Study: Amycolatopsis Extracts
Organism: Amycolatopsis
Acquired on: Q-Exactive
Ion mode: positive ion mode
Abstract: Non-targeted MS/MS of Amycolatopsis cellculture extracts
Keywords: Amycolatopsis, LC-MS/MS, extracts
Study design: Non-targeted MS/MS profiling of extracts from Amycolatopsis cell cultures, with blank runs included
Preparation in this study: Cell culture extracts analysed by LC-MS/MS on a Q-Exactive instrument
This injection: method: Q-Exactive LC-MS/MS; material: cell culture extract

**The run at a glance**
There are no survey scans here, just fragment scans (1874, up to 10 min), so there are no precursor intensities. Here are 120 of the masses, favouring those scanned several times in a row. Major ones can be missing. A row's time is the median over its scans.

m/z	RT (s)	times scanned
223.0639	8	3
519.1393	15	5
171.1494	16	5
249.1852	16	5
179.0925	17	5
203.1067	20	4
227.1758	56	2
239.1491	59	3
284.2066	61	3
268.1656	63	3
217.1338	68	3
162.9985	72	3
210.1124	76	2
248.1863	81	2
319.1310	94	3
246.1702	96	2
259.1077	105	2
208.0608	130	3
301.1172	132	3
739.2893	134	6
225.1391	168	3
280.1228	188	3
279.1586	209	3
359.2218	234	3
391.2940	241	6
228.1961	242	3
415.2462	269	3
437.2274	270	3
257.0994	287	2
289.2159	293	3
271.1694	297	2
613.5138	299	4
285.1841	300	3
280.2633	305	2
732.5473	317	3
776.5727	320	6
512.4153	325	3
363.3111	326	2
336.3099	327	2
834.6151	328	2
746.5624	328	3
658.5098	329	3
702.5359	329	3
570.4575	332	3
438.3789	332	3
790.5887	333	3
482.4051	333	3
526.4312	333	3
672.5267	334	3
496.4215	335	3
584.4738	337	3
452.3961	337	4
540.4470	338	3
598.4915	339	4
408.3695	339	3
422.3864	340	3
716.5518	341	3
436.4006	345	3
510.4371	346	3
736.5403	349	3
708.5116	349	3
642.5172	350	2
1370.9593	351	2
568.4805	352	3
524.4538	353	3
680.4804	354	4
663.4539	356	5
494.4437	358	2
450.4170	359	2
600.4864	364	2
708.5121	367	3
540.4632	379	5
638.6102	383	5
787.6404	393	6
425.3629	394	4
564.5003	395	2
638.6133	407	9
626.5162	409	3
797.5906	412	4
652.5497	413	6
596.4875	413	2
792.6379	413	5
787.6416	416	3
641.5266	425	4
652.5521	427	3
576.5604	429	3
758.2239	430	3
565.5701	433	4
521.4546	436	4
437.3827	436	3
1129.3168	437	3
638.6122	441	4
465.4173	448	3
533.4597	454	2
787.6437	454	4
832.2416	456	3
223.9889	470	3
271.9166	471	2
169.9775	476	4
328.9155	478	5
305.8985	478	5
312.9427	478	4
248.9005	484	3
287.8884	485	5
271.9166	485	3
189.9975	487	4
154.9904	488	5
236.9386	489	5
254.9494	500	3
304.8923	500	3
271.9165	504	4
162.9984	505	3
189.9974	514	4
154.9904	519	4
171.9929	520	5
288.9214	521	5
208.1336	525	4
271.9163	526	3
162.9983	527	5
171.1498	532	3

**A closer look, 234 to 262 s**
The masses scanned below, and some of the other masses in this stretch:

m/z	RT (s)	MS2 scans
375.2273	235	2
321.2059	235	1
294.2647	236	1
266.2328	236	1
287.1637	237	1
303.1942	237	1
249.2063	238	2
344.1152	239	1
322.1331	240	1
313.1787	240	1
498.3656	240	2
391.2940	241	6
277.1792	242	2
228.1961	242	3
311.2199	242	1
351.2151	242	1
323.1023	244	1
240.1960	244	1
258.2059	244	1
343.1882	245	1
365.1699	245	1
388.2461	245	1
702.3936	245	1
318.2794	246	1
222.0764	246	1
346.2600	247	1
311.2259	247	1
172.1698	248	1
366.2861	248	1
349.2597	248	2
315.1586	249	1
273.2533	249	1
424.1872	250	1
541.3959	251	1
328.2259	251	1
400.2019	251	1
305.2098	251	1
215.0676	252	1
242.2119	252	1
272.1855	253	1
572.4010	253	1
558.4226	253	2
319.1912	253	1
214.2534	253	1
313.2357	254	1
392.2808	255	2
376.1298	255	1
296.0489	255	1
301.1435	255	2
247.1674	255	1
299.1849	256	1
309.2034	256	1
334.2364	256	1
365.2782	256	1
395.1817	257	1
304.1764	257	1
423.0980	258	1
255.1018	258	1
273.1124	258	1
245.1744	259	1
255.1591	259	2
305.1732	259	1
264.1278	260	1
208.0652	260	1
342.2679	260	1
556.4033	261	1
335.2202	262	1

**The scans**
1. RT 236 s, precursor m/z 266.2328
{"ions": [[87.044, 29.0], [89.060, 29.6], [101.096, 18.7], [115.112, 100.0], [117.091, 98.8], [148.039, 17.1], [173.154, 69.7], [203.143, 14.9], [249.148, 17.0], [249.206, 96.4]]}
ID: [M+NH4]+ of C13H28O4; best candidate, uncertain: Tri(propylene glycol) butyl ether, CCCCOCC(C)OCC(C)OCC(C)O. Class: Organooxygen compounds.
Chance of each structure for C13H28O4 [M+NH4]+:
  Tri(propylene glycol) butyl ether, CCCCOCC(C)OCC(C)OCC(C)O, p=0.68
  3-[3-(3-butoxypropoxy)propoxy]propan-1-ol, CCCCOCCCOCCCOCCCO, p=0.08
  not listed, p=0.24
Peaks:
  87.044 C4H7O2+
  89.060 C4H9O2+
  101.096 C6H13O+
  115.112 C7H15O+
  117.091 C6H13O2+
  173.154 C10H21O2+
  249.206 C13H29O4+

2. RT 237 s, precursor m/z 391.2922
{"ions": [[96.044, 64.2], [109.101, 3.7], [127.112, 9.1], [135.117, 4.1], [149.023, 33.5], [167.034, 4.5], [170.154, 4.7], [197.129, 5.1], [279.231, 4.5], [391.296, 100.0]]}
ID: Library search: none. No formula scored well. By mass alone: 135.117 C10H15+, 127.112 C8H15O+, 109.101 C8H13+.

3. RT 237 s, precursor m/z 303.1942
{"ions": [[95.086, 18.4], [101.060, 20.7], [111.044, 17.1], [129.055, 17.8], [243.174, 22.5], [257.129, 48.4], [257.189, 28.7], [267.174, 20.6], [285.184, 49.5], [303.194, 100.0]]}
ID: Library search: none. No formula scored well. Neutral losses: H2O to 285.184, 2 H2O to 267.174, CH2O2 to 257.189, C2H4O2 to 243.174. By mass alone: 129.055 C6H9O3+, 95.086 C7H11+.

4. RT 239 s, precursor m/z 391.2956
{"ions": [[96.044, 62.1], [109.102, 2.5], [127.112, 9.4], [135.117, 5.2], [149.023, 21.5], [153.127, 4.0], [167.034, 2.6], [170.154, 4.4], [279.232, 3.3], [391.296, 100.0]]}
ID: Best ion formula, uncertain: C23H39N2O3+. A better scan would help confirm this.
Peaks:
  96.044 C5H6NO+
  109.102 C8H13+
  127.112 C8H15O+
  135.117 C10H15+
  149.023 C8H5O3+
  153.127 C10H17O+
  170.154 C10H20NO+
  279.232 C18H31O2+
  391.296 C23H39N2O3+ (precursor)

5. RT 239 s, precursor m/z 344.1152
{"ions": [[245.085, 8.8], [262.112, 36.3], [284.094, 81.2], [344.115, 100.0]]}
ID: Likely formula C14H19N5O2S ([M+Na]+, ion C14H19N5NaO2S+). This ion alone may not settle the call.
Peaks:
  245.085 C12H13N4S+
  262.112 C12H16N5S+
  284.094 C12H15N5NaS+
  344.115 C14H19N5NaO2S+ (precursor)

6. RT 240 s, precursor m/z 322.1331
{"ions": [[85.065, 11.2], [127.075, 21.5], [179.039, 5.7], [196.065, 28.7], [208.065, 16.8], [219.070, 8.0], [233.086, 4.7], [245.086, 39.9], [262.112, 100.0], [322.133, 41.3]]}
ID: Comes out with scan 5, and the two masses fit one molecule, C14H19N5O2S, as [M+Na]+ there and [M+H]+ here. The ion is then C14H20N5O2S+.
Peaks:
  85.065 C5H9O+
  127.075 C7H11O2+
  179.039 C7H7N4S+
  196.065 C7H10N5S+
  208.065 C8H10N5S+
  219.070 C10H11N4S+
  233.086 C11H13N4S+
  245.086 C12H13N4S+
  262.112 C12H16N5S+
  322.133 C14H20N5O2S+ (precursor)

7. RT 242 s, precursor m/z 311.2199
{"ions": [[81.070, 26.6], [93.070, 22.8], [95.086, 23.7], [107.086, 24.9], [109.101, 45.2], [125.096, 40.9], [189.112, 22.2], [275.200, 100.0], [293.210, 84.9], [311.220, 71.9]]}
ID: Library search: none. No formula scored well. Neutral losses: H2O to 293.210. By mass alone: 109.101 C8H13+, 107.086 C8H11+, 95.086 C7H11+, 93.070 C7H9+, 81.070 C6H9+.

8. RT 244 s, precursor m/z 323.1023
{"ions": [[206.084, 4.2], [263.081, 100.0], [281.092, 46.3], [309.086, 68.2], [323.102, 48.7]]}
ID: [M+H]+ of C18H14N2O4; best candidate, uncertain: COC(=O)c1cc2c([nH]c3ccccc32)c(-c2ccc(CO)o2)n1.
Chance of each structure for C18H14N2O4 [M+H]+:
  COC(=O)c1cc2c([nH]c3ccccc32)c(-c2ccc(CO)o2)n1, p=0.64
  not listed, p=0.36
Peaks:
  263.081 C16H11N2O2+
  281.092 C16H13N2O3+
  309.086 C17H13N2O4+
  323.102 C18H15N2O4+ (precursor)

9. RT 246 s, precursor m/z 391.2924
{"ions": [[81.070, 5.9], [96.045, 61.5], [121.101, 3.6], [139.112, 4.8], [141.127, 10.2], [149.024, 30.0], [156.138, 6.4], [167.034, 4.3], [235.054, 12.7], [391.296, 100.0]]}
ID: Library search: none. No formula scored well. By mass alone: 121.101 C9H13+, 81.070 C6H9+.

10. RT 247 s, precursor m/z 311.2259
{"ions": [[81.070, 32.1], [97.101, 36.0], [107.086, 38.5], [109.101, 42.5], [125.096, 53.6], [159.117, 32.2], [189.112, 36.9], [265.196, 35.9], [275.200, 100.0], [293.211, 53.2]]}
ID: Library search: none. No formula scored well. By mass alone: 109.101 C8H13+, 107.086 C8H11+, 97.101 C7H13+, 81.070 C6H9+.

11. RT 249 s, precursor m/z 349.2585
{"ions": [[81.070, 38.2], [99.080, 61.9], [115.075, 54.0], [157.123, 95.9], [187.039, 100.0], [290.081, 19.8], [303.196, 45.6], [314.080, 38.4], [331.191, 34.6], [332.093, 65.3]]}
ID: Best ion formula, uncertain: C18H37O6+.

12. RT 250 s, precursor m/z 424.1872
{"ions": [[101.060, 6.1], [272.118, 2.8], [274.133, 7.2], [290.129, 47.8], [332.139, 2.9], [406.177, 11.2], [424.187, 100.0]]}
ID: Best ion formula, uncertain: C23H26N3O5+.
Peaks:
  101.060 C5H9O2+
  272.118 C18H14N3+
  274.133 C18H16N3+
  290.129 C18H16N3O+
  332.139 C20H18N3O2+
  406.177 C23H24N3O4+
  424.187 C23H26N3O5+ (precursor)

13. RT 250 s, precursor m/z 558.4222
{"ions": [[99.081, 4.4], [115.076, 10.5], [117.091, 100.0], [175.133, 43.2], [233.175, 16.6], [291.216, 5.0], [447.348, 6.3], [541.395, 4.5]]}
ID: [M+NH4]+ of C27H56O10; best candidate, uncertain: PPG (9), CC(O)COC(C)COC(C)COC(C)COC(C)COC(C)COC(C)COC(C)COC(C)CO. Class: Organooxygen compounds.
Chance of each structure for C27H56O10 [M+NH4]+:
  PPG (9), CC(O)COC(C)COC(C)COC(C)COC(C)COC(C)COC(C)COC(C)COC(C)CO, p=0.67
  not listed, p=0.33
Peaks:
  99.081 C6H11O+
  115.076 C6H11O2+
  117.091 C6H13O2+
  175.133 C9H19O3+
  233.175 C12H25O4+
  291.216 C15H31O5+
  541.395 C27H57O10+

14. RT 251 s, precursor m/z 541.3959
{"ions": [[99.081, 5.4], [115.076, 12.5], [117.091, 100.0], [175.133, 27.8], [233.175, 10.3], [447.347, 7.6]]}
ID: Comes out with scan 13, and the two masses fit one molecule, C27H56O10, as [M+NH4]+ there and [M+H]+ here. [M+H]+ of C27H56O10; best candidate, uncertain: PPG (9), CC(O)COC(C)COC(C)COC(C)COC(C)COC(C)COC(C)COC(C)COC(C)CO. Class: Organooxygen compounds.
Chance of each structure for C27H56O10 [M+H]+:
  PPG (9), CC(O)COC(C)COC(C)COC(C)COC(C)COC(C)COC(C)COC(C)COC(C)CO, p=0.67
  not listed, p=0.33
Peaks:
  99.081 C6H11O+
  115.076 C6H11O2+
  117.091 C6H13O2+
  175.133 C9H19O3+
  233.175 C12H25O4+

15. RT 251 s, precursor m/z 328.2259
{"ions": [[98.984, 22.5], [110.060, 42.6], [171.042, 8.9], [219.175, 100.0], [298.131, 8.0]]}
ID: Best ion formula, uncertain: C21H30NO2+. A better scan would help confirm this.
Peaks:
  110.060 C6H8NO+
  219.175 C15H23O+

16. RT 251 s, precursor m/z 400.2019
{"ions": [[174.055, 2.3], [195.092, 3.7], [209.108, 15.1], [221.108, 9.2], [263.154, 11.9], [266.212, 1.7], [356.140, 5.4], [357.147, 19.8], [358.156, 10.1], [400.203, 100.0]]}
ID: Best ion formula, uncertain: C25H26N3O2+.
Peaks:
  174.055 C10H8NO2+
  195.092 C13H11N2+
  209.108 C14H13N2+
  221.108 C15H13N2+
  263.154 C18H19N2+
  356.140 C22H18N3O2+
  357.147 C22H19N3O2+•
  358.156 C22H20N3O2+
  400.203 C25H26N3O2+ (precursor)

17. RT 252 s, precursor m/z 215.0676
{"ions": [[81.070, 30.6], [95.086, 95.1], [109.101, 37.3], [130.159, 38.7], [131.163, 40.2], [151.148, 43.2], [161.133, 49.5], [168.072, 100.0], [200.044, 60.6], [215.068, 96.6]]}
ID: Best ion formula, uncertain: C9H15N2S2+.
Chance of each structure for C9H14N2S2 [M+H]+:
  2-methyl-4,6-bis(methylsulfanyl)benzene-1,3-diamine, CSc1cc(SC)c(N)c(C)c1N, p=0.22
  not listed, p=0.78
Peaks:
  81.070 C6H9+
  95.086 C7H11+
  109.101 C8H13+
  168.072 C8H12N2S+•
  200.044 C8H12N2S2+•
  215.068 C9H15N2S2+ (precursor)

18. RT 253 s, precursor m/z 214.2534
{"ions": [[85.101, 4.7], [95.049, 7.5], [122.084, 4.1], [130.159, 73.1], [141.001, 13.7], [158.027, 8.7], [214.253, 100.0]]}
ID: Likely formula C14H31N ([M+H]+, ion C14H32N+). Class: Organonitrogen compounds.
Chance of each structure for C14H31N [M+H]+:
  N-(3-methylpentan-2-yl)octan-1-amine, CCCCCCCCNC(C)C(C)CC, p=0.37
  N-hexan-2-yloctan-1-amine, CCCCCCCCNC(C)CCCC, p=0.04
  not listed, p=0.59
Peaks:
  85.101 C6H13+
  130.159 C8H20N+
  214.253 C14H32N+ (precursor)

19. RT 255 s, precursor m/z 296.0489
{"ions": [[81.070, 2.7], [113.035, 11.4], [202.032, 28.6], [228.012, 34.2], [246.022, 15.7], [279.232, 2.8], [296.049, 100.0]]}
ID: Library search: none. No formula scored well. By mass alone: 113.035 C4H5N2O2+, 81.070 C6H9+.

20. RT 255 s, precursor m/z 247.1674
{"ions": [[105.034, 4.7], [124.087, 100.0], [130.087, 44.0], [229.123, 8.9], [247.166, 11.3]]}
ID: Composition C14H24NaO2+; not identified further. This ion alone may not settle the call.

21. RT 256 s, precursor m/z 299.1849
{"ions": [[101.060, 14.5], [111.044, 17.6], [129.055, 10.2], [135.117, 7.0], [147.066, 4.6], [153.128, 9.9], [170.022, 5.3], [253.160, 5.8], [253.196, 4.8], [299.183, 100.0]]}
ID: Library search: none. Formula candidates: C16H27O5+ 0.53. If C16H27O5+: fragment formulas: 153.128 C10H17O+, 147.066 C6H11O4+, 135.117 C10H15+, 129.055 C6H9O3+, 111.044 C6H7O2+, 101.060 C5H9O2+. Neutral losses: C6H10O4 to 153.128.

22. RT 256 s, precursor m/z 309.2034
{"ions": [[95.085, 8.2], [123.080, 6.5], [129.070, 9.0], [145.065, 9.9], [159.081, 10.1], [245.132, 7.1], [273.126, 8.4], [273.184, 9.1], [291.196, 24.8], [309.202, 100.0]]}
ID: Best ion formula, uncertain: C16H30NaO4+. A better scan would help confirm this.

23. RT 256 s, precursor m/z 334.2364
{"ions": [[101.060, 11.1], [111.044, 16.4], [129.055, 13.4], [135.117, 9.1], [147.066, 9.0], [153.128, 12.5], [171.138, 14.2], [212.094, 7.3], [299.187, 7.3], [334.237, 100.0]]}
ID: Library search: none. Formula candidates: C20H32NO3+ 0.15. By mass alone: 171.138 C10H19O2+, 153.128 C10H17O+, 135.117 C10H15+, 129.055 C6H9O3+, 111.044 C6H7O2+, 101.060 C5H9O2+.

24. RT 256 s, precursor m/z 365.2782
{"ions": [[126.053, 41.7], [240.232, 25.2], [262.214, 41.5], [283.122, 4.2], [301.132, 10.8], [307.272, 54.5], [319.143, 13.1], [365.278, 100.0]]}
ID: Lauramidopropyl betaine, CCCCCCCCCCCC(=O)NCCC[N+](C)(C)CC(=O)[O-] or a close isomer (C19H38N2O3, [M+Na]+). Class: Carboxylic acids and derivatives.
Peaks:
  126.053 C4H9NNaO2+
  240.232 C15H30NO+
  262.214 C15H29NNaO+
  307.272 C17H36N2NaO+
  365.278 C19H38N2NaO3+ (precursor)

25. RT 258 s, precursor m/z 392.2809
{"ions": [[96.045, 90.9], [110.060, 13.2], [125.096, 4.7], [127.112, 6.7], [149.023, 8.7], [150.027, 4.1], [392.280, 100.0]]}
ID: Best ion formula, uncertain: C23H38NO4+.
Peaks:
  96.045 C5H6NO+
  110.060 C6H8NO+
  125.096 C8H13O+
  127.112 C8H15O+
  149.023 C8H5O3+
  392.280 C23H38NO4+ (precursor)

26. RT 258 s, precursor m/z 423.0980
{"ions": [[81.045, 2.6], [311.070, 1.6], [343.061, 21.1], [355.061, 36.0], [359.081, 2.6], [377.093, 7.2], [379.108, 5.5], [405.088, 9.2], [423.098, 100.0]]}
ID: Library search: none. Formula candidates: C25H15N2O5+ 0.65. The first would be C25H14N2O5 as [M+H]+. If C25H15N2O5+: assigned product ions: 405.088 C25H13N2O4+, 379.108 C24H15N2O3+, 377.093 C24H13N2O3+, 343.061 C21H11O5+, 311.070 C21H11O3+. Neutral losses: H2O to 405.088, CO2 to 379.108, CH2O2 to 377.093.

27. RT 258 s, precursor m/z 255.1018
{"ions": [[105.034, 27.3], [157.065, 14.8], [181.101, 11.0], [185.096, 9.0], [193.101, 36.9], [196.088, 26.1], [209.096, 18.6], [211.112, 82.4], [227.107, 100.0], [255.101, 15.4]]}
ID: Composition C16H15O3+; not identified further.
Peaks:
  105.034 C7H5O+
  157.065 C11H9O+
  181.101 C14H13+
  185.096 C13H13O+
  193.101 C15H13+
  196.088 C14H12O+•
  209.096 C15H13O+
  211.112 C15H15O+
  227.107 C15H15O2+
  255.101 C16H15O3+ (precursor)

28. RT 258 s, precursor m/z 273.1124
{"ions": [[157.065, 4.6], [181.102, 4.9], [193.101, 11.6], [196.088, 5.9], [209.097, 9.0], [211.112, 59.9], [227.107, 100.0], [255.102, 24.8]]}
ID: Likely formula C16H16O4 ([M+H]+, ion C16H17O4+).
Peaks:
  157.065 C11H9O+
  181.102 C14H13+
  193.101 C15H13+
  209.097 C15H13O+
  211.112 C15H15O+
  227.107 C15H15O2+
  255.102 C16H15O3+

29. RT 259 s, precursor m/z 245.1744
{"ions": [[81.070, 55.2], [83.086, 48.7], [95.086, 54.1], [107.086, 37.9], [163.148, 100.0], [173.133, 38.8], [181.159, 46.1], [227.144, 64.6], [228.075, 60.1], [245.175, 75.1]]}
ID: [M+H]+ of C13H24O4; a weak lead is Brassylic acid, O=C(O)CCCCCCCCCCCC(=O)O or something close to it. Class: Fatty Acyls.
Peaks:
  81.070 C6H9+
  83.086 C6H11+
  95.086 C7H11+
  107.086 C8H11+
  163.148 C12H19+
  173.133 C13H17+
  181.159 C12H21O+
  245.175 C13H25O4+ (precursor)

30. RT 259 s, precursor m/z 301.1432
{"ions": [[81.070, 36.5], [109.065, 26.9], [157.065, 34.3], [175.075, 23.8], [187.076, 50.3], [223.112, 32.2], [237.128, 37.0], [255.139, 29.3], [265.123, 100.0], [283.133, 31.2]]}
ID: Composition C18H21O4+; not identified further.
Peaks:
  81.070 C6H9+
  109.065 C7H9O+
  157.065 C11H9O+
  175.075 C11H11O2+
  187.076 C12H11O2+
  223.112 C16H15O+
  237.128 C17H17O+
  255.139 C17H19O2+
  265.123 C18H17O2+
  283.133 C18H19O3+

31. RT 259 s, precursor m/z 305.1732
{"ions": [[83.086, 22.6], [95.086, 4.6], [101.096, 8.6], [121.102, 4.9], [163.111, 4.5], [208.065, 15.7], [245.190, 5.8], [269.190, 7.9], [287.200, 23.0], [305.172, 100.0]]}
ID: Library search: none. No formula scored well. By mass alone: 121.102 C9H13+, 101.096 C6H13O+, 95.086 C7H11+, 83.086 C6H11+.

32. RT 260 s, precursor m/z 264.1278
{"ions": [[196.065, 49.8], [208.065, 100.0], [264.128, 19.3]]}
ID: [M+H]+ of C12H17N5S; a weak lead is CSc1nc(NCC=C(C)C)c2ncn(C)c2n1 or something close to it. Class: Imidazopyrimidines.
Chance of each structure for C12H17N5S [M+H]+:
  CSc1nc(NCC=C(C)C)c2ncn(C)c2n1, p=0.42
  CSc1nc(NCC=C(C)C)c2c(ncn2C)n1, p=0.09
  CSc1nc(NCC=C(C)C)c2n[nH]c(C)c2n1, p=0.03
  not listed, p=0.46
Peaks:
  196.065 C7H10N5S+
  208.065 C8H10N5S+
  264.128 C12H18N5S+ (precursor)

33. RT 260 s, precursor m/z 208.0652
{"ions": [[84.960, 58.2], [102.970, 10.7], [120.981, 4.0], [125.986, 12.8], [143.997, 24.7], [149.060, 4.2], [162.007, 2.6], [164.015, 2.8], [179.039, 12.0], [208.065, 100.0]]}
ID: Reads as calcium adduct ion (CaC9H14NO2+).

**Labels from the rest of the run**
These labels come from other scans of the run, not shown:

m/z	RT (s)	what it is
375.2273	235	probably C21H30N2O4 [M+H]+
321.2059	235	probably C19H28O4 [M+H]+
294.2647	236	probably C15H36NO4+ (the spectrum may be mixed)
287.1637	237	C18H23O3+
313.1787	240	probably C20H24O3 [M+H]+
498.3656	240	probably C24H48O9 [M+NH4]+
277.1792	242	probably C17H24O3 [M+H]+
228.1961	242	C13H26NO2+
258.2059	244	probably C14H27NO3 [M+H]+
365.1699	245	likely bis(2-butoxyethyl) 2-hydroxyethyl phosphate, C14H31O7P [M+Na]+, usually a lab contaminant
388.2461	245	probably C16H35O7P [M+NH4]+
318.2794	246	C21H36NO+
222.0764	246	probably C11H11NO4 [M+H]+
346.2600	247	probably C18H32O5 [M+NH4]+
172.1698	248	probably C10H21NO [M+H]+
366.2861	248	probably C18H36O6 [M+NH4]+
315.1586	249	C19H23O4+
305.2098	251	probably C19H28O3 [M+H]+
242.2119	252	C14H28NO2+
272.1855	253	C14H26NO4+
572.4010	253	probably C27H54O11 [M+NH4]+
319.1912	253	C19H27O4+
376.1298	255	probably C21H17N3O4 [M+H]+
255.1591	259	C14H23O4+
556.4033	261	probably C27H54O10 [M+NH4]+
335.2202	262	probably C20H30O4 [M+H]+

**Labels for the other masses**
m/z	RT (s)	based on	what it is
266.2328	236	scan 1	tentatively Tri(propylene glycol) butyl ether, C13H28O4 [M+NH4]+, usually a lab contaminant
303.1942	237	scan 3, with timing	probably [M+H-H2O]+ of the molecule that gives 321.2059 (C19H28O4)
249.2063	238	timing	probably [M+H]+ of the molecule that gives 266.2328 (tentatively Tri(propylene glycol) butyl ether), usually a lab contaminant
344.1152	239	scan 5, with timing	probably [M+Na]+ of the molecule that gives 322.1331 (C14H19N5O2S)
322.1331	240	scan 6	probably C14H19N5O2S [M+H]+
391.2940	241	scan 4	tentatively C23H39N2O3+
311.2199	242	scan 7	unknown
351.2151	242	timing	probably [M+Na]+ of the molecule that gives 346.2600 (C18H32O5)
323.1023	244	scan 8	tentatively COC(=O)c1cc2c([nH]c3ccccc32)c(-c2ccc(CO)o2)n1, C18H14N2O4 [M+H]+
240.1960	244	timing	probably [M+H-H2O]+ of the molecule that gives 258.2059 (C14H27NO3)
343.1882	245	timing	probably [M+H]+ of the molecule that gives 365.1699 (likely bis(2-butoxyethyl) 2-hydroxyethyl phosphate), usually a lab contaminant
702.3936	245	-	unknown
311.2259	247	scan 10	unknown
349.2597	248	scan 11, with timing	probably [M+H]+ of the molecule that gives 366.2861 (C18H36O6)
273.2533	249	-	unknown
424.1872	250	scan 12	tentatively C23H26N3O5+
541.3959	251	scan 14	tentatively PPG (9), C27H56O10 [M+H]+, usually a lab contaminant
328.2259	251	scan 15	tentatively C21H30NO2+
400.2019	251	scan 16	tentatively C25H26N3O2+
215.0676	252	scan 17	tentatively C9H15N2S2+
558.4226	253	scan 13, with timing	probably [M+NH4]+ of the molecule that gives 541.3959 (tentatively PPG (9)), usually a lab contaminant
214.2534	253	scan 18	probably C14H31N [M+H]+
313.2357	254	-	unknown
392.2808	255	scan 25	tentatively C23H38NO4+
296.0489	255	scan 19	unknown
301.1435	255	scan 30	C18H21O4+
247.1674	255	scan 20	probably C14H24NaO2+
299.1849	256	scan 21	unknown
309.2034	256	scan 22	tentatively C16H30NaO4+
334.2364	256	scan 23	unknown
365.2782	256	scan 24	Lauramidopropyl betaine or an isomer, C19H38N2O3 [M+Na]+, usually a lab contaminant
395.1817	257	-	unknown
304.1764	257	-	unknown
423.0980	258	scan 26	unknown
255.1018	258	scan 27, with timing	probably [M+H-H2O]+ of the molecule that gives 273.1124 (C16H16O4)
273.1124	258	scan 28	probably C16H16O4 [M+H]+
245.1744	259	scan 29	tentatively Brassylic acid or an isomer, C13H24O4 [M+H]+, usually a lab contaminant
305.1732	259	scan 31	unknown
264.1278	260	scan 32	tentatively CSc1nc(NCC=C(C)C)c2ncn(C)c2n1 or an isomer, C12H17N5S [M+H]+
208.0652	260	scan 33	probably a calcium adduct ion
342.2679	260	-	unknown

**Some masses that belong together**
- At 235 s, 2 masses probably come from one molecule, C19H28O4: 321.2059 [M+H]+ and 303.1942 [M+H-H2O]+.
- At 236 s, 2 masses probably come from one molecule, tentatively Tri(propylene glycol) butyl ether (C13H28O4), usually a lab contaminant: 266.2328 [M+NH4]+ and 249.2063 [M+H]+.
- At 240 s, 2 masses probably come from one molecule, C14H19N5O2S: 322.1331 [M+H]+ and 344.1152 [M+Na]+.
- At 244 s, 2 masses probably come from one molecule, C14H27NO3: 258.2059 [M+H]+ and 240.1960 [M+H-H2O]+.
- At 245 s, 2 masses probably come from one molecule, likely bis(2-butoxyethyl) 2-hydroxyethyl phosphate (C14H31O7P), usually a lab contaminant: 365.1699 [M+Na]+ and 343.1882 [M+H]+.
- At 247 s, 2 masses probably come from one molecule, C18H32O5: 346.2600 [M+NH4]+ and 351.2151 [M+Na]+.
- At 248 s, 2 masses probably come from one molecule, C18H36O6: 366.2861 [M+NH4]+ and 349.2597 [M+H]+.
- At 251 s, 2 masses probably come from one molecule, tentatively PPG (9) (C27H56O10), usually a lab contaminant: 541.3959 [M+H]+ and 558.4226 [M+NH4]+.
- At 258 s, 2 masses probably come from one molecule, C16H16O4: 273.1124 [M+H]+ and 255.1018 [M+H-H2O]+.